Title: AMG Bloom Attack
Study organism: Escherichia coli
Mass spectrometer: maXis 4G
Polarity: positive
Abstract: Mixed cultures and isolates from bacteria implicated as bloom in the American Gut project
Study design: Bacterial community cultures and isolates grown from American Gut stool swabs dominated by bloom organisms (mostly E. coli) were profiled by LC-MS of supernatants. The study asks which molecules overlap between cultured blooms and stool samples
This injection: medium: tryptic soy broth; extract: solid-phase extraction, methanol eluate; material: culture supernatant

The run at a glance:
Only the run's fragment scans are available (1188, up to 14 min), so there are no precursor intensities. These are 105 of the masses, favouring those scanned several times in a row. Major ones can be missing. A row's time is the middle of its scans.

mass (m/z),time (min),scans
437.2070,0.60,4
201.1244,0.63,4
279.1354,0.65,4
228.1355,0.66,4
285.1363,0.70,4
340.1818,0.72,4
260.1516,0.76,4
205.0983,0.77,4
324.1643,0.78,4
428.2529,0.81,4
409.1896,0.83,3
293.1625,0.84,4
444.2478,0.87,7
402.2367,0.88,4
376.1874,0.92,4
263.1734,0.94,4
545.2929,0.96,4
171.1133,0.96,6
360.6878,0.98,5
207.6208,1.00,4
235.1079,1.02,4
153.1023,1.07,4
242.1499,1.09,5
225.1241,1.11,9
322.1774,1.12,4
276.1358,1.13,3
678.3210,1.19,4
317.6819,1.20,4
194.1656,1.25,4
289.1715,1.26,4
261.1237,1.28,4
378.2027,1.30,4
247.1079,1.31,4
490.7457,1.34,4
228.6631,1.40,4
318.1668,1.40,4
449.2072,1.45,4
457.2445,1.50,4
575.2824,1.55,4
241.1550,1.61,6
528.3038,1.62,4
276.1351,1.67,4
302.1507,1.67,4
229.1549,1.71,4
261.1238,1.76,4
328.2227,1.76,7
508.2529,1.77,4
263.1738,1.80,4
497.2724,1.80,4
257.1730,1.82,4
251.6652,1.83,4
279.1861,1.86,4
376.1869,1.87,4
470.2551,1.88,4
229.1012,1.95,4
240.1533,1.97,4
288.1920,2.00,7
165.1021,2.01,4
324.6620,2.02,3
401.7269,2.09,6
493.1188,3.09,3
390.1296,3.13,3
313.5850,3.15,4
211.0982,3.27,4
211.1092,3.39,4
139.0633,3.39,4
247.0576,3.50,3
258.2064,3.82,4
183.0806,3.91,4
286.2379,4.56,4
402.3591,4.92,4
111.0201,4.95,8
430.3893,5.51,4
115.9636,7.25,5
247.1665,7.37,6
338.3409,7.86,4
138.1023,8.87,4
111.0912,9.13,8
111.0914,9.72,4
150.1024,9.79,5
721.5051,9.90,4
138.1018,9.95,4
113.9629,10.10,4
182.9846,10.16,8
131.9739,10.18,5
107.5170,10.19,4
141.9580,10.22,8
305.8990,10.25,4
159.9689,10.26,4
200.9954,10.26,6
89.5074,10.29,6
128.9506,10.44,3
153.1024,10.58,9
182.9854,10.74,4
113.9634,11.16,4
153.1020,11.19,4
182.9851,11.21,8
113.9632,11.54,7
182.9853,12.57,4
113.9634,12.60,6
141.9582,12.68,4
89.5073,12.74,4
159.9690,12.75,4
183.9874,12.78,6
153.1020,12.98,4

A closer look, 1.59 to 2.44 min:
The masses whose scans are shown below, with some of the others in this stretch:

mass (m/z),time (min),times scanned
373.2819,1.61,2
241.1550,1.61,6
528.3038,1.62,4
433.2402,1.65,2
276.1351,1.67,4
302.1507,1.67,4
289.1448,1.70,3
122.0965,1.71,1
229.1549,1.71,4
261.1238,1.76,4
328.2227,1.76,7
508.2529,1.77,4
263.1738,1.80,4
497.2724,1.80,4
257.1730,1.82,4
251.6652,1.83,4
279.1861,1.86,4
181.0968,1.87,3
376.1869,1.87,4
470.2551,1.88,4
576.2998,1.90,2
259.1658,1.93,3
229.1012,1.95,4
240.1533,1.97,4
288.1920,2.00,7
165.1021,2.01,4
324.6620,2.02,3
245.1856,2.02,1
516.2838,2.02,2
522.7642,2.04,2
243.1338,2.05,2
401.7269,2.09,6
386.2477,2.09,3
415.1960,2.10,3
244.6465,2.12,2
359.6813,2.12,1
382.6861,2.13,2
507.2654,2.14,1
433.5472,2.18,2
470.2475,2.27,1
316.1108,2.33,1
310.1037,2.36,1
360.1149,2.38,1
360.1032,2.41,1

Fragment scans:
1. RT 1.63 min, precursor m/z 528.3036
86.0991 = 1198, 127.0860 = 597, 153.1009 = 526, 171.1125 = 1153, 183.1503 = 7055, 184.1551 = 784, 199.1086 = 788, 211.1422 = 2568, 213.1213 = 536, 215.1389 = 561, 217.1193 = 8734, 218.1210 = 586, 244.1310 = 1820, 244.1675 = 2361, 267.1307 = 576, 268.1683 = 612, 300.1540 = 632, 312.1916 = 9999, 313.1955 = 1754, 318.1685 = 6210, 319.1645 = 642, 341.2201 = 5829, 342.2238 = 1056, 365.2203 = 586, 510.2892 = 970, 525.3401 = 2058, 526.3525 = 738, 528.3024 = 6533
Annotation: C24H42N5O8+; most likely C24H41N5O8 as [M+H]+. No structure assigned. Confidence 0.99. Likely class: Polypeptides.
Annotated peaks: 127.0860 C6H11N2O+; 153.1009 C8H13N2O+; 171.1125 C8H15N2O2+; 183.1503 C10H19N2O+; 199.1086 C9H15N2O3+; 215.1389 C10H19N2O3+; 217.1193 C9H17N2O4+; 268.1683 C18H22NO+; 300.1540 C13H22N3O5+; 312.1916 C15H26N3O4+; 319.1645 C17H23N2O4+; 510.2892 C24H40N5O7+ loss of H2O; 528.3024 C24H42N5O8+ precursor
Ranked candidates for C24H41N5O8 [M+H]+: 8% CCC(C)C(NC(=O)C1CCCN1)C(=O)NC(C(=O)N1CCCC1C(=O)NC(C(=O)O)C(C)O)C(C)O (in silico); 5% CC(C)CC(NC(=O)C1CCCN1)C(=O)NC(C(=O)N1CCCC1C(=O)NC(C(=O)O)C(C)O)C(C)O (in silico); 87% none of these

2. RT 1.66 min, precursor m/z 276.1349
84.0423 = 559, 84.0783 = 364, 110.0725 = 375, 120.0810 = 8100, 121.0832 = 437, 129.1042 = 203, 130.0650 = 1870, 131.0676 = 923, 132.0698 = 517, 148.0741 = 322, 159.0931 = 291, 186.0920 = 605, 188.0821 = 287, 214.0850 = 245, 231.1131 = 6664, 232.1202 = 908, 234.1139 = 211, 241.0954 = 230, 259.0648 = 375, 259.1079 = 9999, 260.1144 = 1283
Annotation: Ion formula C14H18N3O3+; adduct and structure open. Confidence 1.00. Likely class: Carboxylic acids and derivatives.
Annotated peaks: 120.0810 C8H10N+; 130.0650 C9H8N+; 186.0920 C12H12NO+ loss of C2H6N2O2; 231.1131 C13H15N2O2+ loss of CH3NO; 259.1079 C14H15N2O3+ loss of NH3

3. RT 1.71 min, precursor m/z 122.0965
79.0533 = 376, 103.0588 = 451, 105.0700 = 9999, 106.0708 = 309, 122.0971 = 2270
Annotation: Ion formula C8H12N+; adduct and structure open. Confidence 1.00. Likely class: Benzene and substituted derivatives.
Annotated peaks: 105.0700 C8H9+ loss of NH3; 122.0971 C8H12N+ precursor

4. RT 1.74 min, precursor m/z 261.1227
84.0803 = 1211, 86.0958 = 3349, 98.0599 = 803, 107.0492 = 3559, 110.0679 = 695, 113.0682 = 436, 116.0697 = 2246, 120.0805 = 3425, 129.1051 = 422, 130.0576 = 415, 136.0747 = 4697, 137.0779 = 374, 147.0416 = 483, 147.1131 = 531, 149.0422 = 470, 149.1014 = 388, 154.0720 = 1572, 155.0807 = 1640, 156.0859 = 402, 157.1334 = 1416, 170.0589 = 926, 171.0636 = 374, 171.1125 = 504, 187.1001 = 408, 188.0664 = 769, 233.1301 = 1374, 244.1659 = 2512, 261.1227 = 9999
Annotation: [M+H]+ of C14H16N2O3: cyclo(tyrosyl-prolyl), O=C1NC(Cc2ccc(O)cc2)C(=O)N2CCCC12, or an isomer much like it. Confidence 1.00. Likely class: Carboxylic acids and derivatives.
Annotated peaks: 84.0803 C5H10N+; 86.0958 C5H12N+; 98.0599 C5H8NO+; 107.0492 C7H7O+; 116.0697 C5H10NO2+; 120.0805 C8H10N+; 136.0747 C8H10NO+; 155.0807 C7H11N2O2+; 170.0589 C11H8NO+ loss of C3H9NO2; 233.1301 C13H17N2O2+ loss of CO; 261.1227 C14H17N2O3+ precursor

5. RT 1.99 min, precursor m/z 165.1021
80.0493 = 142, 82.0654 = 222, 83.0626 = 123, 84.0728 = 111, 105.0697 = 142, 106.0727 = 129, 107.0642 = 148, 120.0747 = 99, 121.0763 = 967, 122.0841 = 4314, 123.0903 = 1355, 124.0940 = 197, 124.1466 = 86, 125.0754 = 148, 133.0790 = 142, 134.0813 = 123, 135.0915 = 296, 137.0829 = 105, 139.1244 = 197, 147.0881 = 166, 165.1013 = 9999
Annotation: C9H13N2O+; most likely C9H12N2O as [M+H]+. No structure assigned. Confidence 0.96.
Annotated peaks: 82.0654 C5H8N+ loss of C4H5NO; 121.0763 C7H9N2+ loss of C2H4O; 135.0915 C8H11N2+ loss of CH2O; 165.1013 C9H13N2O+ precursor

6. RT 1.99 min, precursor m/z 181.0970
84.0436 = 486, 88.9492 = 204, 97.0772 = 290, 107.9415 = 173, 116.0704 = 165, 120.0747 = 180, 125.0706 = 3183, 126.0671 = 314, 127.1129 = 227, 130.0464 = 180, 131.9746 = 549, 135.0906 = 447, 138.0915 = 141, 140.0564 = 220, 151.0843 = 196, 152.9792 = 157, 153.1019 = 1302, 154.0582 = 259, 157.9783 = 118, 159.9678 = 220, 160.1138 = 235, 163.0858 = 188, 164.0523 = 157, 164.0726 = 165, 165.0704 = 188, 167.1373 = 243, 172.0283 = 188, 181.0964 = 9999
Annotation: Ion formula C9H13N2O2+; adduct and structure open. May be an in-source fragment. Confidence 0.97.
Annotated peaks: 84.0436 C4H6NO+ loss of C5H7NO; 97.0772 C5H9N2+ loss of C4H4O2; 116.0704 C5H10NO2+ loss of C4H3N; 125.0706 C6H9N2O+ loss of C3H4O; 135.0906 C8H11N2+ loss of CH2O2; 138.0915 C8H12NO+ loss of HNCO; 153.1019 C8H13N2O+ loss of CO; 163.0858 C9H11N2O+ loss of H2O; 181.0964 C9H13N2O2+ precursor

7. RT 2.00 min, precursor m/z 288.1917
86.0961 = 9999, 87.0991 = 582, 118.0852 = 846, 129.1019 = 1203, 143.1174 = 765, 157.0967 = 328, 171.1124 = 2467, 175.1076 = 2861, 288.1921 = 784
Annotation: C13H26N3O4+; most likely C13H25N3O4 as [M+H]+. No structure assigned. Confidence 1.00. Likely class: Polypeptides.
Annotated peaks: 86.0961 C5H12N+; 118.0852 C5H12NO2+; 129.1019 C6H13N2O+; 143.1174 C7H15N2O+; 171.1124 C8H15N2O2+; 175.1076 C7H15N2O3+; 288.1921 C13H26N3O4+ precursor
Ranked candidates for C13H25N3O4 [M+H]+: 28% Leu-Gly-Val, CC(C)CC(N)C(=O)NCC(=O)NC(C(=O)O)C(C)C; 17% Ile-Gly-Val, CCC(C)C(N)C(=O)NCC(=O)NC(C(=O)O)C(C)C; 55% none of these

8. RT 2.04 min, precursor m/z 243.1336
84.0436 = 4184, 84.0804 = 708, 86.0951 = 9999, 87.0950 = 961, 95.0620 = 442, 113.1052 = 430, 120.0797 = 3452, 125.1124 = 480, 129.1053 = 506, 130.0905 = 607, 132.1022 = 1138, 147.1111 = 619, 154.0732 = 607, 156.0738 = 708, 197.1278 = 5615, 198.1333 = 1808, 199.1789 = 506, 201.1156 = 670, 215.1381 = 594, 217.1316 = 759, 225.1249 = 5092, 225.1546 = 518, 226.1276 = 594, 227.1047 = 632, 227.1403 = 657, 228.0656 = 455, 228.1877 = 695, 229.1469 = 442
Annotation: C11H19N2O4+; most likely C11H18N2O4 as [M+H]+. No structure assigned. Confidence 0.94.
Annotated peaks: 84.0436 C4H6NO+; 84.0804 C5H10N+; 86.0951 C5H12N+; 120.0797 C8H10N+; 132.1022 C6H14NO2+; 147.1111 C6H15N2O2+ loss of C5H4O2; 197.1278 C10H17N2O2+ loss of CH2O2; 215.1381 C10H19N2O3+ loss of CO; 225.1249 C11H17N2O3+ loss of H2O
Ranked candidates for C11H18N2O4 [M+H]+: 38% CC(C)CC1NC(=O)C(CCC(=O)O)NC1=O; 6% Pyroglutamylleucine, CC(C)CC(NC(=O)C1CCC(=O)N1)C(=O)O; 6% 3-(5-butan-2-yl-3,6-dioxopiperazin-2-yl)propanoic acid, CCC(C)C1NC(=O)C(CCC(=O)O)NC1=O; 50% none of these

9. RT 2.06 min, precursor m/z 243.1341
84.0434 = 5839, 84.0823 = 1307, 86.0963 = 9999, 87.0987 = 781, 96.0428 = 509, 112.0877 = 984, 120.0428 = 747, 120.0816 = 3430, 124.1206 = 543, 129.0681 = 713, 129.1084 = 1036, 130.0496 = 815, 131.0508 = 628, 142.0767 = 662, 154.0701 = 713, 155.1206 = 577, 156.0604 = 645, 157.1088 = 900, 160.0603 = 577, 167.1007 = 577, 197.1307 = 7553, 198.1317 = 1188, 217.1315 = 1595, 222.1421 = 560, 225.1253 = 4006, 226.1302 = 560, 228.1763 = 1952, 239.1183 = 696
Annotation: C11H19N2O4+; most likely C11H18N2O4 as [M+H]+. No structure assigned. This scan alone may not settle the call. Confidence 0.78.
Annotated peaks: 84.0434 C4H6NO+; 86.0963 C5H12N+; 96.0428 C5H6NO+; 120.0428 C7H6NO+; 120.0816 C8H10N+; 129.0681 C10H9+; 130.0496 C5H8NO3+; 160.0603 C6H10NO4+ loss of C5H9N; 167.1007 C5H15N2O4+ loss of C6H4
Ranked candidates for C11H18N2O4 [M+H]+: 16% Pyroglutamylleucine, CC(C)CC(NC(=O)C1CCC(=O)N1)C(=O)O; 6% PyroglutamylIsoleucine, CCC(C)C(NC(=O)C1CCC(=O)N1)C(=O)O; 78% none of these

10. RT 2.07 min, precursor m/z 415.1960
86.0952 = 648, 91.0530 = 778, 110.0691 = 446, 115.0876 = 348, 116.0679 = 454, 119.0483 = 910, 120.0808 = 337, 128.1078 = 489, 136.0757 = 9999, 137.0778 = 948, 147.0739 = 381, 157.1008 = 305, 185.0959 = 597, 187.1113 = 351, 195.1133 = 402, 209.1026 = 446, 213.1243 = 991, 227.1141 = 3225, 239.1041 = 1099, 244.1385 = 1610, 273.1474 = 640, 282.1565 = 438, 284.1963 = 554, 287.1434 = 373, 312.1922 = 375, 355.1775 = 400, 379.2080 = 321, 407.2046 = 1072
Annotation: C19H28N4NaO5+; most likely C19H28N4O5 as [M+Na]+. No structure assigned. Another ion of the same compound would help confirm this. Confidence 0.71.
Annotated peaks: 86.0952 C5H12N+; 110.0691 C3H9N3Na+; 119.0483 C8H7O+; 128.1078 C7H14NO+; 136.0757 C8H10NO+; 185.0959 C13H13O+

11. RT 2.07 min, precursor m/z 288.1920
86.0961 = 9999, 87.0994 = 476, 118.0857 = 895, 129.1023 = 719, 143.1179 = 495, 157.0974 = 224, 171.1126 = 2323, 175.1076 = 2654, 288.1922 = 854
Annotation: Tentatively Ile-Gly-Val, CCC(C)C(N)C(=O)NCC(=O)NC(C(=O)O)C(C)C or a related isomer (C13H25N3O4, [M+H]+). Confidence 0.56.
Annotated peaks: 86.0961 C5H12N+; 118.0857 C5H12NO2+; 129.1023 C6H13N2O+; 143.1179 C7H15N2O+; 171.1126 C8H15N2O2+; 175.1076 C7H15N2O3+; 288.1922 C13H26N3O4+ precursor

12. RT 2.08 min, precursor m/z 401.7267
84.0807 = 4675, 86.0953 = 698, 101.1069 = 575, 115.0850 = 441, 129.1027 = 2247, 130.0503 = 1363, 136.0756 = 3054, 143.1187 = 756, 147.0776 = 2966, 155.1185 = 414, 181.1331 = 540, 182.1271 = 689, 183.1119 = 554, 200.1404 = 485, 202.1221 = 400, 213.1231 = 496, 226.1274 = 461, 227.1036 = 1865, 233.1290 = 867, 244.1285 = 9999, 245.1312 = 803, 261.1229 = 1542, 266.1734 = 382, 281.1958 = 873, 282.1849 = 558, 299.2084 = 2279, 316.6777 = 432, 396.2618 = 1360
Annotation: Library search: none. Formula: undetermined. Small ions: 101.1069 C5H13N2+, 86.0953 C5H12N+, 84.0807 C5H10N+. Often a marker: 84.0807 (lysine or pipecolate immonium); isomers are possible.

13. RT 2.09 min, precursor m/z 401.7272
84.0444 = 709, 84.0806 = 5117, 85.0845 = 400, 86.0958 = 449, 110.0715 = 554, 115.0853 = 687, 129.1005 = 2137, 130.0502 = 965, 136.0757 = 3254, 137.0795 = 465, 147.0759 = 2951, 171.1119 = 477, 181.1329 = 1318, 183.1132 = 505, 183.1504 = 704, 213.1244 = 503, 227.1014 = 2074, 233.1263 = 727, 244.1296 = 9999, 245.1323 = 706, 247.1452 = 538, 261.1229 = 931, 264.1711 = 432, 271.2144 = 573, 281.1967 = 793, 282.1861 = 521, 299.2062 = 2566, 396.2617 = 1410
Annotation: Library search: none. Formula: undetermined. Small ions: 115.0853 C5H11N2O+, 84.0806 C5H10N+, 84.0444 C4H6NO+. Often a marker: 84.0806 (lysine or pipecolate immonium); isomers are possible.

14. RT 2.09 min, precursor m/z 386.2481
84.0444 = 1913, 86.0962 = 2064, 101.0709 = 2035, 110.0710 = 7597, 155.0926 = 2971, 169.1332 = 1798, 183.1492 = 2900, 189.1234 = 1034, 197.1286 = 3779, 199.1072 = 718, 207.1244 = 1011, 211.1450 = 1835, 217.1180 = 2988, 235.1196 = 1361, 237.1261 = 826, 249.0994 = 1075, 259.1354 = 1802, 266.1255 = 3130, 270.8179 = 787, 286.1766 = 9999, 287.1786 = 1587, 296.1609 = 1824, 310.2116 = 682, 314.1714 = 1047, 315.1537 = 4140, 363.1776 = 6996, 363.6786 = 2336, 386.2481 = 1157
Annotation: C18H33N4O5+; most likely C18H32N4O5 as [M+H]+. No structure assigned. The selected precursor is its M+1 isotope peak. Confidence 0.76.

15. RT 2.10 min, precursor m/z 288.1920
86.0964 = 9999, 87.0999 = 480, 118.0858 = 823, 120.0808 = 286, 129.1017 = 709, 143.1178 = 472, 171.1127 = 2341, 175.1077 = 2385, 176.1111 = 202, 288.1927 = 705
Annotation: Tentatively Ile-Gly-Val, CCC(C)C(N)C(=O)NCC(=O)NC(C(=O)O)C(C)C or a related isomer (C13H25N3O4, [M+H]+). Confidence 0.56. Likely class: Polypeptides.
Annotated peaks: 86.0964 C5H12N+; 118.0858 C5H12NO2+; 129.1017 C6H13N2O+; 143.1178 C7H15N2O+; 171.1127 C8H15N2O2+; 175.1077 C7H15N2O3+; 288.1927 C13H26N3O4+ precursor

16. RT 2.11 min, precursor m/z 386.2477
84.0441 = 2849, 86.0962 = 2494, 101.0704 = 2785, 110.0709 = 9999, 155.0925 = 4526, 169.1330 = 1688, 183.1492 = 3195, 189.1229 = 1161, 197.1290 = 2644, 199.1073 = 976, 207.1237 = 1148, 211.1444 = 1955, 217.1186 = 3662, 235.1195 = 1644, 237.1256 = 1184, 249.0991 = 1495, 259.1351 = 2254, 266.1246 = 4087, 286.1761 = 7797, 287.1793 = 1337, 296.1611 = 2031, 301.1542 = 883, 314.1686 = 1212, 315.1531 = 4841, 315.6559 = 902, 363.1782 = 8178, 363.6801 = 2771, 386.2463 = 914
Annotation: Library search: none. Formula: undetermined. Small ions: 101.0704 C4H9N2O+, 86.0962 C5H12N+. Often a marker: 86.0962 (leucine or isoleucine immonium); isomers are possible.

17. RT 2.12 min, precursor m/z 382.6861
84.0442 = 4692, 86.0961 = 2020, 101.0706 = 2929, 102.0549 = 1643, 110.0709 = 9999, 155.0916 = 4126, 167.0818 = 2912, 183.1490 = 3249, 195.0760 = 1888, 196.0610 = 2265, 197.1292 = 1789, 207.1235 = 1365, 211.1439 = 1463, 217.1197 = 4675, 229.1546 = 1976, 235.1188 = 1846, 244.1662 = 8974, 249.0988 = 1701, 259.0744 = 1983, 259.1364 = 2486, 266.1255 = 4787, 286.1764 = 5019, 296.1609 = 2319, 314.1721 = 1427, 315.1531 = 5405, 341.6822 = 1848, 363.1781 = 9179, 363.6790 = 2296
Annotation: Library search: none. Formula: undetermined. Small ions: 102.0549 C4H8NO2+, 101.0706 C4H9N2O+, 86.0961 C5H12N+. Often a marker: 86.0961 (leucine or isoleucine immonium); isomers are possible.

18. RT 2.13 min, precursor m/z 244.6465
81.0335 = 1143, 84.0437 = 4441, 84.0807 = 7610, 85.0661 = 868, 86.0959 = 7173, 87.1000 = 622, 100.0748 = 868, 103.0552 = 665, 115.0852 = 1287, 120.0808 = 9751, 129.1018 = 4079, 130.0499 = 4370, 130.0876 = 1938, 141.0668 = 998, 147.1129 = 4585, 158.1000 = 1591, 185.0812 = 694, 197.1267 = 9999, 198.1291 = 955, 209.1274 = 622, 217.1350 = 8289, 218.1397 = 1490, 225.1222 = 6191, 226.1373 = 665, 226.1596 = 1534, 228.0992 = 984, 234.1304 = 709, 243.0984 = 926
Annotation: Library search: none. Formula: undetermined.

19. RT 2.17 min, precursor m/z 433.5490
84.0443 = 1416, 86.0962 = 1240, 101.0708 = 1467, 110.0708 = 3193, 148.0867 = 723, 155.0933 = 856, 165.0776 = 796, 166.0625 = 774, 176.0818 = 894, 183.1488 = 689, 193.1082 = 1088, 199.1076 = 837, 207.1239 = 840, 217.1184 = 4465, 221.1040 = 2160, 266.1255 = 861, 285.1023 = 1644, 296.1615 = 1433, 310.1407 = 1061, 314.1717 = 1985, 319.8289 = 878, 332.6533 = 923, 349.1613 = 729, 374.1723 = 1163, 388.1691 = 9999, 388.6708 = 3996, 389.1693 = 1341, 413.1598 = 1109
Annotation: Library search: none. Formula: undetermined. Small ions: 101.0708 C4H9N2O+, 86.0962 C5H12N+.

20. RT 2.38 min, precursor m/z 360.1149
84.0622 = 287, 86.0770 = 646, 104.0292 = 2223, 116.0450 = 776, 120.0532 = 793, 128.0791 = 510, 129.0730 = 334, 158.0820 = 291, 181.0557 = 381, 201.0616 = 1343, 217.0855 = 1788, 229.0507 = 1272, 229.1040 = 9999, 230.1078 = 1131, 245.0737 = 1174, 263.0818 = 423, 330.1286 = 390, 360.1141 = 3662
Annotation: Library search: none. Formula: undetermined.

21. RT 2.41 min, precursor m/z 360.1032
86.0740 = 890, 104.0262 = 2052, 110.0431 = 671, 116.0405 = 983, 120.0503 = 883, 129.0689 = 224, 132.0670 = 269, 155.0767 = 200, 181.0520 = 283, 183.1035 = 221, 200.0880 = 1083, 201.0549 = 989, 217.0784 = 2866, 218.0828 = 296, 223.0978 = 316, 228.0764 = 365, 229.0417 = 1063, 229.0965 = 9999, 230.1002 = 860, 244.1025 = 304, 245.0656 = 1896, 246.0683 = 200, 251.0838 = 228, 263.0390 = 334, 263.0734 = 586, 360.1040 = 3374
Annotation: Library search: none. Formula candidates: C17H18N3O4S+, score 0.12.

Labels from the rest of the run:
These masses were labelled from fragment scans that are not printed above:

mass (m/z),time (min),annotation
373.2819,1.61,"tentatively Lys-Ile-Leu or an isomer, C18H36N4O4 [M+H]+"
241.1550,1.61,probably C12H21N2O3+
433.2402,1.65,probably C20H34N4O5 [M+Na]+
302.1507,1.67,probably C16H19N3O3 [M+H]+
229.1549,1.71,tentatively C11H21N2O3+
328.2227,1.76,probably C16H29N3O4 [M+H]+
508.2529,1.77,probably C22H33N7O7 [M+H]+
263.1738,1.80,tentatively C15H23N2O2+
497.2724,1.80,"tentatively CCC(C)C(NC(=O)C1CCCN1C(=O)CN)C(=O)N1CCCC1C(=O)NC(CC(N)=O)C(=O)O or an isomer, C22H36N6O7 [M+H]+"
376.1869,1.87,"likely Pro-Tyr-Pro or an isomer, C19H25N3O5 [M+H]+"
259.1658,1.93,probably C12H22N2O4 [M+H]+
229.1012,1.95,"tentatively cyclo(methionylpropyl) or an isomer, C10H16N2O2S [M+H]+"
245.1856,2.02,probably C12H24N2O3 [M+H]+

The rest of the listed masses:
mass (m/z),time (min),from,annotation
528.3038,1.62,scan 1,probably C24H41N5O8 [M+H]+
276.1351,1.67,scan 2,C14H18N3O3+
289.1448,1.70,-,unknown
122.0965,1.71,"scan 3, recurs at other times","C8H12N+ (perhaps background, or a peak's tail)"
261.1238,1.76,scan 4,"cyclo(tyrosyl-prolyl) or an isomer, C14H16N2O3 [M+H]+"
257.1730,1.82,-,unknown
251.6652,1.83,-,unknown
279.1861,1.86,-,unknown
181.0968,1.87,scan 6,C9H13N2O2+
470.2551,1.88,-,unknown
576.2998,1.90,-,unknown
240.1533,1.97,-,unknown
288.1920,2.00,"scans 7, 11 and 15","tentatively Ile-Gly-Val or an isomer, C13H25N3O4 [M+H]+"
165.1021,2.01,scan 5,probably C9H12N2O [M+H]+
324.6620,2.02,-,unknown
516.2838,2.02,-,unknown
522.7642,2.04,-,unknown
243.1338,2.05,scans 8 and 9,probably C11H18N2O4 [M+H]+
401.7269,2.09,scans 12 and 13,unknown
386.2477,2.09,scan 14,perhaps an isotope peak of C18H33N4O5+
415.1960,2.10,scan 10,probably C19H28N4O5 [M+Na]+
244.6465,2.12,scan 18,unknown
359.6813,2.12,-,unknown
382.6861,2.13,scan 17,unknown
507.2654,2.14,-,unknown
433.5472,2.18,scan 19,unknown
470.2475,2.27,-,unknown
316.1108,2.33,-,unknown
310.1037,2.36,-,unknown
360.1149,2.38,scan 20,unknown
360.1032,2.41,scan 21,unknown